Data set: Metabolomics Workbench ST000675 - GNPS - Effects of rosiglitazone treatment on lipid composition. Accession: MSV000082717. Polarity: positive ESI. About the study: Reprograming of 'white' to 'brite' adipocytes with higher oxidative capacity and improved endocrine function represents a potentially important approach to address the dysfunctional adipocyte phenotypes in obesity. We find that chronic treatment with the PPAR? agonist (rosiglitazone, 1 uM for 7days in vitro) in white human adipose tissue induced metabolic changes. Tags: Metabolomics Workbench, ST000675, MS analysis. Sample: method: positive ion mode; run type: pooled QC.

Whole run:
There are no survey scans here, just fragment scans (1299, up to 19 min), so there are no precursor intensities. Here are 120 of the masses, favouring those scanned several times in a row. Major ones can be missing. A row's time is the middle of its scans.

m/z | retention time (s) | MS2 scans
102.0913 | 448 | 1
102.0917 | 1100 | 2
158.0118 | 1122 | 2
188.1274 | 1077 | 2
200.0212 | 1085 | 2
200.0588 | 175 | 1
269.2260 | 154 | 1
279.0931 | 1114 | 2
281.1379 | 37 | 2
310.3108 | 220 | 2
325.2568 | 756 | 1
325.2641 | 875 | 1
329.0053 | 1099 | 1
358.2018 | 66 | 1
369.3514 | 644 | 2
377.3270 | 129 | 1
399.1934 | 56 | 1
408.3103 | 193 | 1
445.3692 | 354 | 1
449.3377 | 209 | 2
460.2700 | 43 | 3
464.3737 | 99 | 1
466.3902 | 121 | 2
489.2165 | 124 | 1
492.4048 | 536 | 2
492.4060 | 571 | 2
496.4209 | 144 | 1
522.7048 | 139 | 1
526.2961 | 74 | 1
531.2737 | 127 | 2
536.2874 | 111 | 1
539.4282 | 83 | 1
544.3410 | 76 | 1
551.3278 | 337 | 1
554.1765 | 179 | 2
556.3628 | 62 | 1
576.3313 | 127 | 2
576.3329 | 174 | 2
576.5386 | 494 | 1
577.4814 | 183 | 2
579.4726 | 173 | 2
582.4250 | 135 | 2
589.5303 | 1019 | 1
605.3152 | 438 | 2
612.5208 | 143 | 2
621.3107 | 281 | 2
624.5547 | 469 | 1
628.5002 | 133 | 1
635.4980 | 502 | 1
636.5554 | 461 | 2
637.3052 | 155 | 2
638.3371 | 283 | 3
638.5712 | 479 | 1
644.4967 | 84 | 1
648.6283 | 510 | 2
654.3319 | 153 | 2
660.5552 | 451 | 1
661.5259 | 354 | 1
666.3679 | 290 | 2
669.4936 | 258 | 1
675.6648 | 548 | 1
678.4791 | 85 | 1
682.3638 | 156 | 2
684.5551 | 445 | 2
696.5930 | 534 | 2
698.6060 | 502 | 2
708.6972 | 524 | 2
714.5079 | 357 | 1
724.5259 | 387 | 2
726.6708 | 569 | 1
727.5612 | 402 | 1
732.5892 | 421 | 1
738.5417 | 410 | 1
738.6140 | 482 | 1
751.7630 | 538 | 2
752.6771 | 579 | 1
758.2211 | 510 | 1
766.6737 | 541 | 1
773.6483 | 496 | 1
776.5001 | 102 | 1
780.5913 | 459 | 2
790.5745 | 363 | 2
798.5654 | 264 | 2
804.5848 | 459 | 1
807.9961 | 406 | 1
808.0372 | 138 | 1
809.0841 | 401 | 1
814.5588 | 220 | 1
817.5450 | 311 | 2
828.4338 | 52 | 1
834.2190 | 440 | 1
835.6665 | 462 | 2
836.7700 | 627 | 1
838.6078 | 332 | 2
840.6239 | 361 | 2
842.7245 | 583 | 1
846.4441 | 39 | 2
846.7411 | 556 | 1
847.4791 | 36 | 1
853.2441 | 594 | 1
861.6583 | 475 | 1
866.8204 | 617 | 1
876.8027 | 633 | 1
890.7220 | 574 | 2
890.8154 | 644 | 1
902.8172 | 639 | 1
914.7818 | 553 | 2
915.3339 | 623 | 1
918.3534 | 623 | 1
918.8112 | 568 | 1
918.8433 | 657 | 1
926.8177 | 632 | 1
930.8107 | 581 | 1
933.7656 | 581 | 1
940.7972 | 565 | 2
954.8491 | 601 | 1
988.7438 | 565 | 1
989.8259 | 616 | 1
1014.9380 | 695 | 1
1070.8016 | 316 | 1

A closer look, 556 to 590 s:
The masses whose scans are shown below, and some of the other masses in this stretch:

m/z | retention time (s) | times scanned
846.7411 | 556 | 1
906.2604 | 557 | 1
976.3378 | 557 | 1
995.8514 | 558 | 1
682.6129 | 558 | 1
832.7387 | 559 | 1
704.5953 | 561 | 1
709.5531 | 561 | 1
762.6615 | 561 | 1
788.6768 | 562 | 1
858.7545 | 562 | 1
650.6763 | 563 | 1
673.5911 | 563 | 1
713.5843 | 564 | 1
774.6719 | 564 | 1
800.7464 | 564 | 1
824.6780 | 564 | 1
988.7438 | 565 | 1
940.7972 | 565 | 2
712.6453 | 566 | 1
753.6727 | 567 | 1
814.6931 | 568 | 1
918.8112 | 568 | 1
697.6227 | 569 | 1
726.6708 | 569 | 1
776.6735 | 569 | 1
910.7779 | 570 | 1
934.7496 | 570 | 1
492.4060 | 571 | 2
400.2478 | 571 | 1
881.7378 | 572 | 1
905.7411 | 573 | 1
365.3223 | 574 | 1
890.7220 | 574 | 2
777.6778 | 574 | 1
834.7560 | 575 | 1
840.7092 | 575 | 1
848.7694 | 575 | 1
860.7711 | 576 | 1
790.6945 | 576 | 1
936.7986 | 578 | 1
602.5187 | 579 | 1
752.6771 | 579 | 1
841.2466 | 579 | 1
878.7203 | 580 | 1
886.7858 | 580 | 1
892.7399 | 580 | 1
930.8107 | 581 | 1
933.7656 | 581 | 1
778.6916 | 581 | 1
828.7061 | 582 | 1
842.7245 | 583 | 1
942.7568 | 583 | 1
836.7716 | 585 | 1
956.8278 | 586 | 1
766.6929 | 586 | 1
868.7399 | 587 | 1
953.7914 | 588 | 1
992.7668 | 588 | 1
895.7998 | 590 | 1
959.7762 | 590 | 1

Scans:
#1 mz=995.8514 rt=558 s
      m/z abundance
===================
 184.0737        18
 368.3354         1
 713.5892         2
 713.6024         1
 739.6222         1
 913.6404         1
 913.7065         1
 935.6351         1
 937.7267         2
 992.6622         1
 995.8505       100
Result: [M]+ of C59H116N2O7P; a weak lead is CCCCCCCCC=CCCCCCCCCCCCC(=O)NC(COP(=O)(O)OCC[N+](C)(C)C)C(C=CCCCCCCCCCCCCC)OC(=O)CCCCCCCCCCCCC or something close to it.
Fragment ions:
- 995.8505 = C59H116N2O7P+ precursor
- 713.5892 = C42H82O6P+
- 184.0737 = C5H15NO4P+

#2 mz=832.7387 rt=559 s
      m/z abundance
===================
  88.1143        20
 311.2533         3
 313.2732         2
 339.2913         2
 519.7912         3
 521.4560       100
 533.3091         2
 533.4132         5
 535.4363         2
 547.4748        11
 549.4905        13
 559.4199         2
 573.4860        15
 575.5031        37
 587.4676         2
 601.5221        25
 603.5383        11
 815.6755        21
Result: Composition C52H98NO6+; not identified further. Class: Glycerolipids.
Fragment ions:
- 603.5383 = C39H71O4+
- 601.5221 = C39H69O4+
- 575.5031 = C37H67O4+
- 573.4860 = C37H65O4+
- 549.4905 = C35H65O4+
- 547.4748 = C35H63O4+
- 521.4560 = C33H61O4+

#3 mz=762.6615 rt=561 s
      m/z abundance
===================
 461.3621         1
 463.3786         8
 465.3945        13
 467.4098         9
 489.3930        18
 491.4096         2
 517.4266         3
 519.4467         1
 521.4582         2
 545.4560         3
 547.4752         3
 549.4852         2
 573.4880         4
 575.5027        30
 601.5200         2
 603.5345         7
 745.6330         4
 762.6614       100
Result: triacylglycerol; TG 44:3; C47H84O6; [M+NH4]+. Sum composition; the individual chains are not resolved.
Fragment ions:
- 762.6614 = C47H88NO6+ precursor
- 745.6330 = C47H85O6+ (NH3 lost)
- 603.5345 = C39H71O4+
- 601.5200 = C39H69O4+
- 575.5027 = C37H67O4+
- 573.4880 = C37H65O4+
- 549.4852 = C35H65O4+
- 547.4752 = C35H63O4+
- 545.4560 = C35H61O4+
- 521.4582 = C33H61O4+
- 517.4266 = C33H57O4+
- 491.4096 = C31H55O4+
- 489.3930 = C31H53O4+
- 467.4098 = C29H55O4+
- 465.3945 = C29H53O4+
- 463.3786 = C29H51O4+

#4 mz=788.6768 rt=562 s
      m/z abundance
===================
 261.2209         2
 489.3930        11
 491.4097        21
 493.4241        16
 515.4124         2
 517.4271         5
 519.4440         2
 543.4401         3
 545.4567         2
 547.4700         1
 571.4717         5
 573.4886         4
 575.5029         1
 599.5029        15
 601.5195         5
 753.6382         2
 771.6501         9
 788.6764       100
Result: [M+NH4]+ of TG 46:4, C49H86O6 (rule-based lipid annotation).
Fragment ions:
- 788.6764 = C49H90NO6+ precursor
- 771.6501 = C49H87O6+ (NH3 lost)
- 753.6382 = C49H85O5+ (H2O + NH3 lost)
- 601.5195 = C39H69O4+
- 599.5029 = C39H67O4+
- 575.5029 = C37H67O4+
- 573.4886 = C37H65O4+
- 571.4717 = C37H63O4+
- 547.4700 = C35H63O4+
- 545.4567 = C35H61O4+
- 543.4401 = C35H59O4+
- 519.4440 = C33H59O4+
- 517.4271 = C33H57O4+
- 515.4124 = C33H55O4+
- 493.4241 = C31H57O4+
- 491.4097 = C31H55O4+
- 489.3930 = C31H53O4+
- 261.2209 = C18H29O+

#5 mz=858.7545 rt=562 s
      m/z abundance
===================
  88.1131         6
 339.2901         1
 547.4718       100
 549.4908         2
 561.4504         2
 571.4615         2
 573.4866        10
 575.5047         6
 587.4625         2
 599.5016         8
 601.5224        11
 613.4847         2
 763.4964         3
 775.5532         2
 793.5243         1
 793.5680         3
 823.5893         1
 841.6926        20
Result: [M+NH4]+ of TG 51:4, C54H96O6 (rule-based lipid annotation). Sum composition; the individual chains are not resolved.
Fragment ions:
- 601.5224 = C39H69O4+
- 599.5016 = C39H67O4+
- 575.5047 = C37H67O4+
- 573.4866 = C37H65O4+
- 547.4718 = C35H63O4+
- 88.1131 = C5H14N+

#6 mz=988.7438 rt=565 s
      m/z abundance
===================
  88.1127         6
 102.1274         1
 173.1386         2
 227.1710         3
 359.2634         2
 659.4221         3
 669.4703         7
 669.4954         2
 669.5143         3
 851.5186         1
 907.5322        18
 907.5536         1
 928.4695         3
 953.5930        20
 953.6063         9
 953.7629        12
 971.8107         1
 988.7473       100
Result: By mass alone: 102.1274 C6H16N+, 88.1127 C5H14N+. No confident formula. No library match.

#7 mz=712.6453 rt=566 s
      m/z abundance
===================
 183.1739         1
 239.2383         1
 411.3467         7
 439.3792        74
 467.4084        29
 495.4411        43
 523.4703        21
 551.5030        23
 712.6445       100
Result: Level 3: TG 40:0 | C43H82O6 | [M+NH4]+. Sum composition; the individual chains are not resolved.
Fragment ions:
- 712.6445 = C43H86NO6+ precursor
- 551.5030 = C35H67O4+
- 523.4703 = C33H63O4+
- 495.4411 = C31H59O4+
- 467.4084 = C29H55O4+
- 439.3792 = C27H51O4+
- 411.3467 = C25H47O4+

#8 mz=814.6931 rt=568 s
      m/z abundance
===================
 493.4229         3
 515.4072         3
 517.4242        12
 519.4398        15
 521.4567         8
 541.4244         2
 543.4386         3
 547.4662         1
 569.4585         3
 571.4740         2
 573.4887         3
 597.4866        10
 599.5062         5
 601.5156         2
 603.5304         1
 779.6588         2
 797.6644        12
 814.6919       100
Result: triacylglycerol; TG 48:5; C51H88O6; [M+NH4]+.
Fragment ions:
- 814.6919 = C51H92NO6+ precursor
- 797.6644 = C51H89O6+ (NH3 lost)
- 779.6588 = C51H87O5+ (H2O + NH3 lost)
- 599.5062 = C39H67O4+
- 597.4866 = C39H65O4+
- 573.4887 = C37H65O4+
- 571.4740 = C37H63O4+
- 569.4585 = C37H61O4+
- 543.4386 = C35H59O4+
- 541.4244 = C35H57O4+
- 521.4567 = C33H61O4+
- 519.4398 = C33H59O4+
- 517.4242 = C33H57O4+
- 515.4072 = C33H55O4+
- 493.4229 = C31H57O4+

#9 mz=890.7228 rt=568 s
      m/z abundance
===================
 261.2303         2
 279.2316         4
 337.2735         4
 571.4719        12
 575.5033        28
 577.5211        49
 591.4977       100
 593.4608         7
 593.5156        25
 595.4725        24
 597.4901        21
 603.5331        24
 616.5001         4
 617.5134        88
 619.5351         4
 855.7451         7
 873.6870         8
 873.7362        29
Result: triacylglycerol; TG 54:9; C57H92O6; [M+NH4]+.
Fragment ions:
- 617.5134 = C39H69O5+
- 603.5331 = C39H71O4+
- 597.4901 = C39H65O4+
- 595.4725 = C39H63O4+
- 593.5156 = C37H69O5+
- 593.4608 = C39H61O4+
- 591.4977 = C37H67O5+
- 577.5211 = C37H69O4+
- 575.5033 = C37H67O4+
- 571.4719 = C37H63O4+
- 337.2735 = C21H37O3+
- 279.2316 = C18H31O2+

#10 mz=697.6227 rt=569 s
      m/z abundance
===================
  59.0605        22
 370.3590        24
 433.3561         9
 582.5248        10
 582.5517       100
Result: By mass alone: 59.0605 C2H7N2+. Candidate ion formulas, none certain: C45H81N2O3+, score 0.10. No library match.

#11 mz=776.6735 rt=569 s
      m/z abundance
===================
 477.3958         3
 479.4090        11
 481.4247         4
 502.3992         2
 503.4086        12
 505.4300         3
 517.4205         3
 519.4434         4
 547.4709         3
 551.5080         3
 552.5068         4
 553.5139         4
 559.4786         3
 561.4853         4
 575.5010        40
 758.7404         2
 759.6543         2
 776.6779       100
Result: Lipid: TG 45:3 (C48H86O6, [M+NH4]+).
Fragment ions:
- 776.6779 = C48H90NO6+ precursor
- 759.6543 = C48H87O6+ (NH3 lost)
- 575.5010 = C37H67O4+
- 561.4853 = C36H65O4+
- 551.5080 = C35H67O4+
- 547.4709 = C35H63O4+
- 519.4434 = C33H59O4+
- 503.4086 = C32H55O4+
- 481.4247 = C30H57O4+
- 479.4090 = C30H55O4+
- 477.3958 = C30H53O4+

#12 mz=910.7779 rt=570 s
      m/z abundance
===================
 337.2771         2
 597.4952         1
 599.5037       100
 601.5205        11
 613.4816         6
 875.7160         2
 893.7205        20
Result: C58H104NO6+; most likely C58H100O6 as [M+NH4]+. No structure assigned. Class: Glycerolipids.
Fragment ions:
- 613.4816 = C39H65O5+
- 601.5205 = C39H69O4+
- 599.5037 = C39H67O4+

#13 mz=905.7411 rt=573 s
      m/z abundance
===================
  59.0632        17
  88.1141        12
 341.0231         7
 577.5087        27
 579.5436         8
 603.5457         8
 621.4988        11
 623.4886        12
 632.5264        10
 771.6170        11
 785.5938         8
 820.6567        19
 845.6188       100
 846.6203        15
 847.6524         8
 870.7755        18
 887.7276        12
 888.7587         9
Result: Ion formula probably C57H97N2O6+. This ion alone may not settle the call.

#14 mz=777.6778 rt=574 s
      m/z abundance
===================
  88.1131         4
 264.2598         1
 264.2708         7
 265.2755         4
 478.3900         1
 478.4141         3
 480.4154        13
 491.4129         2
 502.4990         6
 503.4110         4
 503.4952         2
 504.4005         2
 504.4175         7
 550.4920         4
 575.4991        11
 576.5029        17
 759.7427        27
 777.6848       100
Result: Ion formula probably C48H90NO6+. The selected precursor is its M+1 isotope peak.

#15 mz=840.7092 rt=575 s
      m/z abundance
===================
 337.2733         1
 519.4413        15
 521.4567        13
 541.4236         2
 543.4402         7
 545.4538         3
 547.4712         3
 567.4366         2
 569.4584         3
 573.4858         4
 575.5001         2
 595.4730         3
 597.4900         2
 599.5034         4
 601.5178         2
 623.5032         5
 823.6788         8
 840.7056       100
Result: triacylglycerol; TG 50:6; C53H90O6; [M+NH4]+.
Fragment ions:
- 840.7056 = C53H94NO6+ precursor
- 823.6788 = C53H91O6+ (NH3 lost)
- 623.5032 = C41H67O4+
- 601.5178 = C39H69O4+
- 599.5034 = C39H67O4+
- 597.4900 = C39H65O4+
- 595.4730 = C39H63O4+
- 573.4858 = C37H65O4+
- 569.4584 = C37H61O4+
- 547.4712 = C35H63O4+
- 545.4538 = C35H61O4+
- 543.4402 = C35H59O4+
- 541.4236 = C35H57O4+
- 521.4567 = C33H61O4+
- 519.4413 = C33H59O4+
- 337.2733 = C21H37O3+

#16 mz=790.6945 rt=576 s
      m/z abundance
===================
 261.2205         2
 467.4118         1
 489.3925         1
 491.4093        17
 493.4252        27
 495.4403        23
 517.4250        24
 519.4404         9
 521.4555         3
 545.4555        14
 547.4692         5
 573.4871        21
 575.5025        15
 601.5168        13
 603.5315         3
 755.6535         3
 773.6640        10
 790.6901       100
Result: Lipid: TG 46:3 (C49H88O6, [M+NH4]+).
Fragment ions:
- 790.6901 = C49H92NO6+ precursor
- 773.6640 = C49H89O6+ (NH3 lost)
- 755.6535 = C49H87O5+ (H2O + NH3 lost)
- 603.5315 = C39H71O4+
- 601.5168 = C39H69O4+
- 575.5025 = C37H67O4+
- 573.4871 = C37H65O4+
- 547.4692 = C35H63O4+
- 545.4555 = C35H61O4+
- 521.4555 = C33H61O4+
- 519.4404 = C33H59O4+
- 517.4250 = C33H57O4+
- 495.4403 = C31H59O4+
- 493.4252 = C31H57O4+
- 491.4093 = C31H55O4+
- 489.3925 = C31H53O4+
- 261.2205 = C18H29O+

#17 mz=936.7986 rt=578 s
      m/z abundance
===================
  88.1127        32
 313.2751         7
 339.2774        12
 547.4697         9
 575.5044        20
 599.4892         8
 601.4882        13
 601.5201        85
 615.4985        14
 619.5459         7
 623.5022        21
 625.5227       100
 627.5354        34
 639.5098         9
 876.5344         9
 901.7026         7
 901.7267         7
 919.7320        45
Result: Ion formula probably C60H106NO6+.
Fragment ions:
- 627.5354 = C41H71O4+
- 625.5227 = C41H69O4+
- 623.5022 = C41H67O4+
- 619.5459 = C43H71O2+
- 615.4985 = C39H67O5+
- 601.5201 = C39H69O4+
- 575.5044 = C37H67O4+
- 547.4697 = C35H63O4+
- 313.2751 = C19H37O3+

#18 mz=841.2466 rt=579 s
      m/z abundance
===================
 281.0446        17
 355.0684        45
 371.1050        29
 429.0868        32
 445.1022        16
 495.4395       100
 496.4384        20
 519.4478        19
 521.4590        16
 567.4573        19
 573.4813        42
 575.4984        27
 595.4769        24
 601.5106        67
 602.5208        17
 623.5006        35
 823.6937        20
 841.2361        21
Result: Reads as siloxane background ion. This scan alone may not settle the call.

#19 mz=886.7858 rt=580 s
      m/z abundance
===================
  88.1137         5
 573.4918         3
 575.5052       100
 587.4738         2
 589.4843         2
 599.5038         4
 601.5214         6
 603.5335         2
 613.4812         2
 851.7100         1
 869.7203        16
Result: triacylglycerol; TG 53:4; C56H100O6; [M+NH4]+.
Fragment ions:
- 601.5214 = C39H69O4+
- 575.5052 = C37H67O4+

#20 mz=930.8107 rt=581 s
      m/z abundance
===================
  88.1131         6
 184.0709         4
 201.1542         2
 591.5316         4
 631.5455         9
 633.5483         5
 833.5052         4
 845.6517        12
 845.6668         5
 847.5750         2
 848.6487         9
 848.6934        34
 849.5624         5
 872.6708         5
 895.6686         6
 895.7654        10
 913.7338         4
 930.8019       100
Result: By mass alone: 88.1131 C5H14N+. No confident formula. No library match.

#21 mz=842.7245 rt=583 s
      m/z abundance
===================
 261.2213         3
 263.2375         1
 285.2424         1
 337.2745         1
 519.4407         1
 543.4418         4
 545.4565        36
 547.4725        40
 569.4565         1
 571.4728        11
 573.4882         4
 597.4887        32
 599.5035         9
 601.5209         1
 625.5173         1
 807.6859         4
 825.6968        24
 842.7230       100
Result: Lipid: TG 50:5 (C53H92O6, [M+NH4]+).
Fragment ions:
- 842.7230 = C53H96NO6+ precursor
- 825.6968 = C53H93O6+ (NH3 lost)
- 807.6859 = C53H91O5+ (H2O + NH3 lost)
- 599.5035 = C39H67O4+
- 597.4887 = C39H65O4+
- 573.4882 = C37H65O4+
- 571.4728 = C37H63O4+
- 547.4725 = C35H63O4+
- 545.4565 = C35H61O4+
- 543.4418 = C35H59O4+
- 261.2213 = C18H29O+

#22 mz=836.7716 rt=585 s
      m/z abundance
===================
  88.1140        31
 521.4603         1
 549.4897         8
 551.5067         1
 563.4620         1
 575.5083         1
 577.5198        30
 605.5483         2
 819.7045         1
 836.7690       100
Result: Composition C52H102NO6+; not identified further.
Fragment ions:
- 836.7690 = C52H102NO6+ precursor
- 605.5483 = C39H73O4+
- 577.5198 = C37H69O4+
- 549.4897 = C35H65O4+

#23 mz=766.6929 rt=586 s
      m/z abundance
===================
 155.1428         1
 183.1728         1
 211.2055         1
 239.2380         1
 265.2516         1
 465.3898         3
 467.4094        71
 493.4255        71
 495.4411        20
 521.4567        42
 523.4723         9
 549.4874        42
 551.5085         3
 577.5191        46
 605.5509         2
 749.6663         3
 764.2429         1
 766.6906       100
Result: [M+NH4]+ of TG 44:1, C47H88O6 (rule-based lipid annotation). Only the total of carbons and double bonds is known.
Fragment ions:
- 766.6906 = C47H92NO6+ precursor
- 577.5191 = C37H69O4+
- 549.4874 = C35H65O4+
- 523.4723 = C33H63O4+
- 521.4567 = C33H61O4+
- 495.4411 = C31H59O4+
- 493.4255 = C31H57O4+
- 467.4094 = C29H55O4+

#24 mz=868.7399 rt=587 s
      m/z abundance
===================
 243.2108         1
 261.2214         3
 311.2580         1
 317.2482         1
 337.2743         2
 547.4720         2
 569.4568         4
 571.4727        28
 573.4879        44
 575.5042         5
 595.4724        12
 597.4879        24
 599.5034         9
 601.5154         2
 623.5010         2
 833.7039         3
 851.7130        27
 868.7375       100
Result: Lipid: TG 52:6 (C55H94O6, [M+NH4]+).
Fragment ions:
- 868.7375 = C55H98NO6+ precursor
- 851.7130 = C55H95O6+ (NH3 lost)
- 833.7039 = C55H93O5+ (H2O + NH3 lost)
- 599.5034 = C39H67O4+
- 597.4879 = C39H65O4+
- 595.4724 = C39H63O4+
- 575.5042 = C37H67O4+
- 573.4879 = C37H65O4+
- 571.4727 = C37H63O4+
- 569.4568 = C37H61O4+
- 547.4720 = C35H63O4+
- 337.2743 = C21H37O3+
- 261.2214 = C18H29O+

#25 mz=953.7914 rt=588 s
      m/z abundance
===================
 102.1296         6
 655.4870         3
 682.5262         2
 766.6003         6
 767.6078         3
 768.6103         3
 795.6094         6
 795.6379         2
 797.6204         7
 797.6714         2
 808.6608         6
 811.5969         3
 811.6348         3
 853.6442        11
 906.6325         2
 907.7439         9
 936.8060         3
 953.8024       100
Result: Ion formula probably C59H105N2O7+. This ion alone may not settle the call.
Fragment ions:
- 953.8024 = C59H105N2O7+ precursor
- 907.7439 = C58H99O7+ (CH6N2 lost)
- 811.6348 = C50H85NO7+•
- 808.6608 = C52H88O6+•
- 797.6714 = C51H89O6+
- 797.6204 = C49H83NO7+•
- 795.6379 = C50H85NO6+•
- 795.6094 = C50H83O7+
- 768.6103 = C48H82NO6+
- 767.6078 = C48H81NO6+•
- 766.6003 = C48H80NO6+
- 682.5262 = C42H70N2O5+•

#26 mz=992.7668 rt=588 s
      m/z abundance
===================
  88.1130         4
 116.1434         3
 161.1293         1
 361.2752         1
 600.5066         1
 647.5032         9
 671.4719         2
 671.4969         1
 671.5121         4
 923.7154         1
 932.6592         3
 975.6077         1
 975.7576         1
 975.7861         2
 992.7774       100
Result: Composition C65H102NO6+; not identified further.
Fragment ions:
- 992.7774 = C65H102NO6+ precursor
- 923.7154 = C61H95O6+ (C4H7N lost)
- 671.5121 = C41H69NO6+•
- 671.4719 = C44H63O5+
- 647.5032 = C43H67O4+
- 361.2752 = C23H37O3+

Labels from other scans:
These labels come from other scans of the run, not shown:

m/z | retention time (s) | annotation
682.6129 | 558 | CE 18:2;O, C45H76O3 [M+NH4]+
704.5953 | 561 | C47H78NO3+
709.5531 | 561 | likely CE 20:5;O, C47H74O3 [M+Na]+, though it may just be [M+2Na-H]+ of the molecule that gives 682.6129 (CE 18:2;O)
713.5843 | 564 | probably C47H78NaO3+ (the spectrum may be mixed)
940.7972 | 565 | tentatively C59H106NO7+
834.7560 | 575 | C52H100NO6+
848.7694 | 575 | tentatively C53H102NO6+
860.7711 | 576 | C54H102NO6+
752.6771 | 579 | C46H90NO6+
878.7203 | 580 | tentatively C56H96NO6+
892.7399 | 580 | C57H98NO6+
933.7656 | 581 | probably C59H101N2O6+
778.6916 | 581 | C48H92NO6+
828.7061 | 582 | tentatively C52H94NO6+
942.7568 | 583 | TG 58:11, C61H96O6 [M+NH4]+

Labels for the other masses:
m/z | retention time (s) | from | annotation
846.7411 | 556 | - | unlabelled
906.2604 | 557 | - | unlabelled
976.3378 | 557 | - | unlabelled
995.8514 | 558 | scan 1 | tentatively CCCCCCCCC=CCCCCCCCCCCCC(=O)NC(COP(=O)(O)OCC[N+](C)(C)C)C(C=CCCCCCCCCCCCCC)OC(=O)CCCCCCCCCCCCC or an isomer, C59H116N2O7P [M]+
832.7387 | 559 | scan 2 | C52H98NO6+
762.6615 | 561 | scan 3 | TG 44:3, C47H84O6 [M+NH4]+
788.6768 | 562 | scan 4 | TG 46:4, C49H86O6 [M+NH4]+
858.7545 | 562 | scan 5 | TG 51:4, C54H96O6 [M+NH4]+
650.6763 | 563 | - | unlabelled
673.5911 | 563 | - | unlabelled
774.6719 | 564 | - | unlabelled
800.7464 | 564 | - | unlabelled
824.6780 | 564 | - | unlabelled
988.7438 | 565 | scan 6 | unlabelled
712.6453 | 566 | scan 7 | TG 40:0, C43H82O6 [M+NH4]+
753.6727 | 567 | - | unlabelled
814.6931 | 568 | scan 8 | TG 48:5, C51H88O6 [M+NH4]+
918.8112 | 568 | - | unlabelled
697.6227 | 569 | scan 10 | unlabelled
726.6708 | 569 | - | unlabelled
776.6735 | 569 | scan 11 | TG 45:3, C48H86O6 [M+NH4]+
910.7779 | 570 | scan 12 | probably C58H100O6 [M+NH4]+
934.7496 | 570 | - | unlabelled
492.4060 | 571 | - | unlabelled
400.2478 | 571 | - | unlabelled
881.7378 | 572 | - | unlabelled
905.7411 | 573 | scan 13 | tentatively C57H97N2O6+
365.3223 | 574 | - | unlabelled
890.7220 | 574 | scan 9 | TG 54:9, C57H92O6 [M+NH4]+
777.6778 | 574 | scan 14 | perhaps an isotope peak of C48H90NO6+
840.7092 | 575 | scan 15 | TG 50:6, C53H90O6 [M+NH4]+
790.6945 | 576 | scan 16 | TG 46:3, C49H88O6 [M+NH4]+
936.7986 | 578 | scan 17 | tentatively C60H106NO6+
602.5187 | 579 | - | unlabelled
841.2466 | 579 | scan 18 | probably a siloxane background ion
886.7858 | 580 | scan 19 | TG 53:4, C56H100O6 [M+NH4]+
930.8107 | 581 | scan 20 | unlabelled
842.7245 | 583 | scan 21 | TG 50:5, C53H92O6 [M+NH4]+
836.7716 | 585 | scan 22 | C52H102NO6+
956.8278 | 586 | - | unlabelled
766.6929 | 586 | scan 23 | TG 44:1, C47H88O6 [M+NH4]+
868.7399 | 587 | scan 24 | TG 52:6, C55H94O6 [M+NH4]+
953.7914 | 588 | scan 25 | tentatively C59H105N2O7+
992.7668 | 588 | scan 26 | C65H102NO6+
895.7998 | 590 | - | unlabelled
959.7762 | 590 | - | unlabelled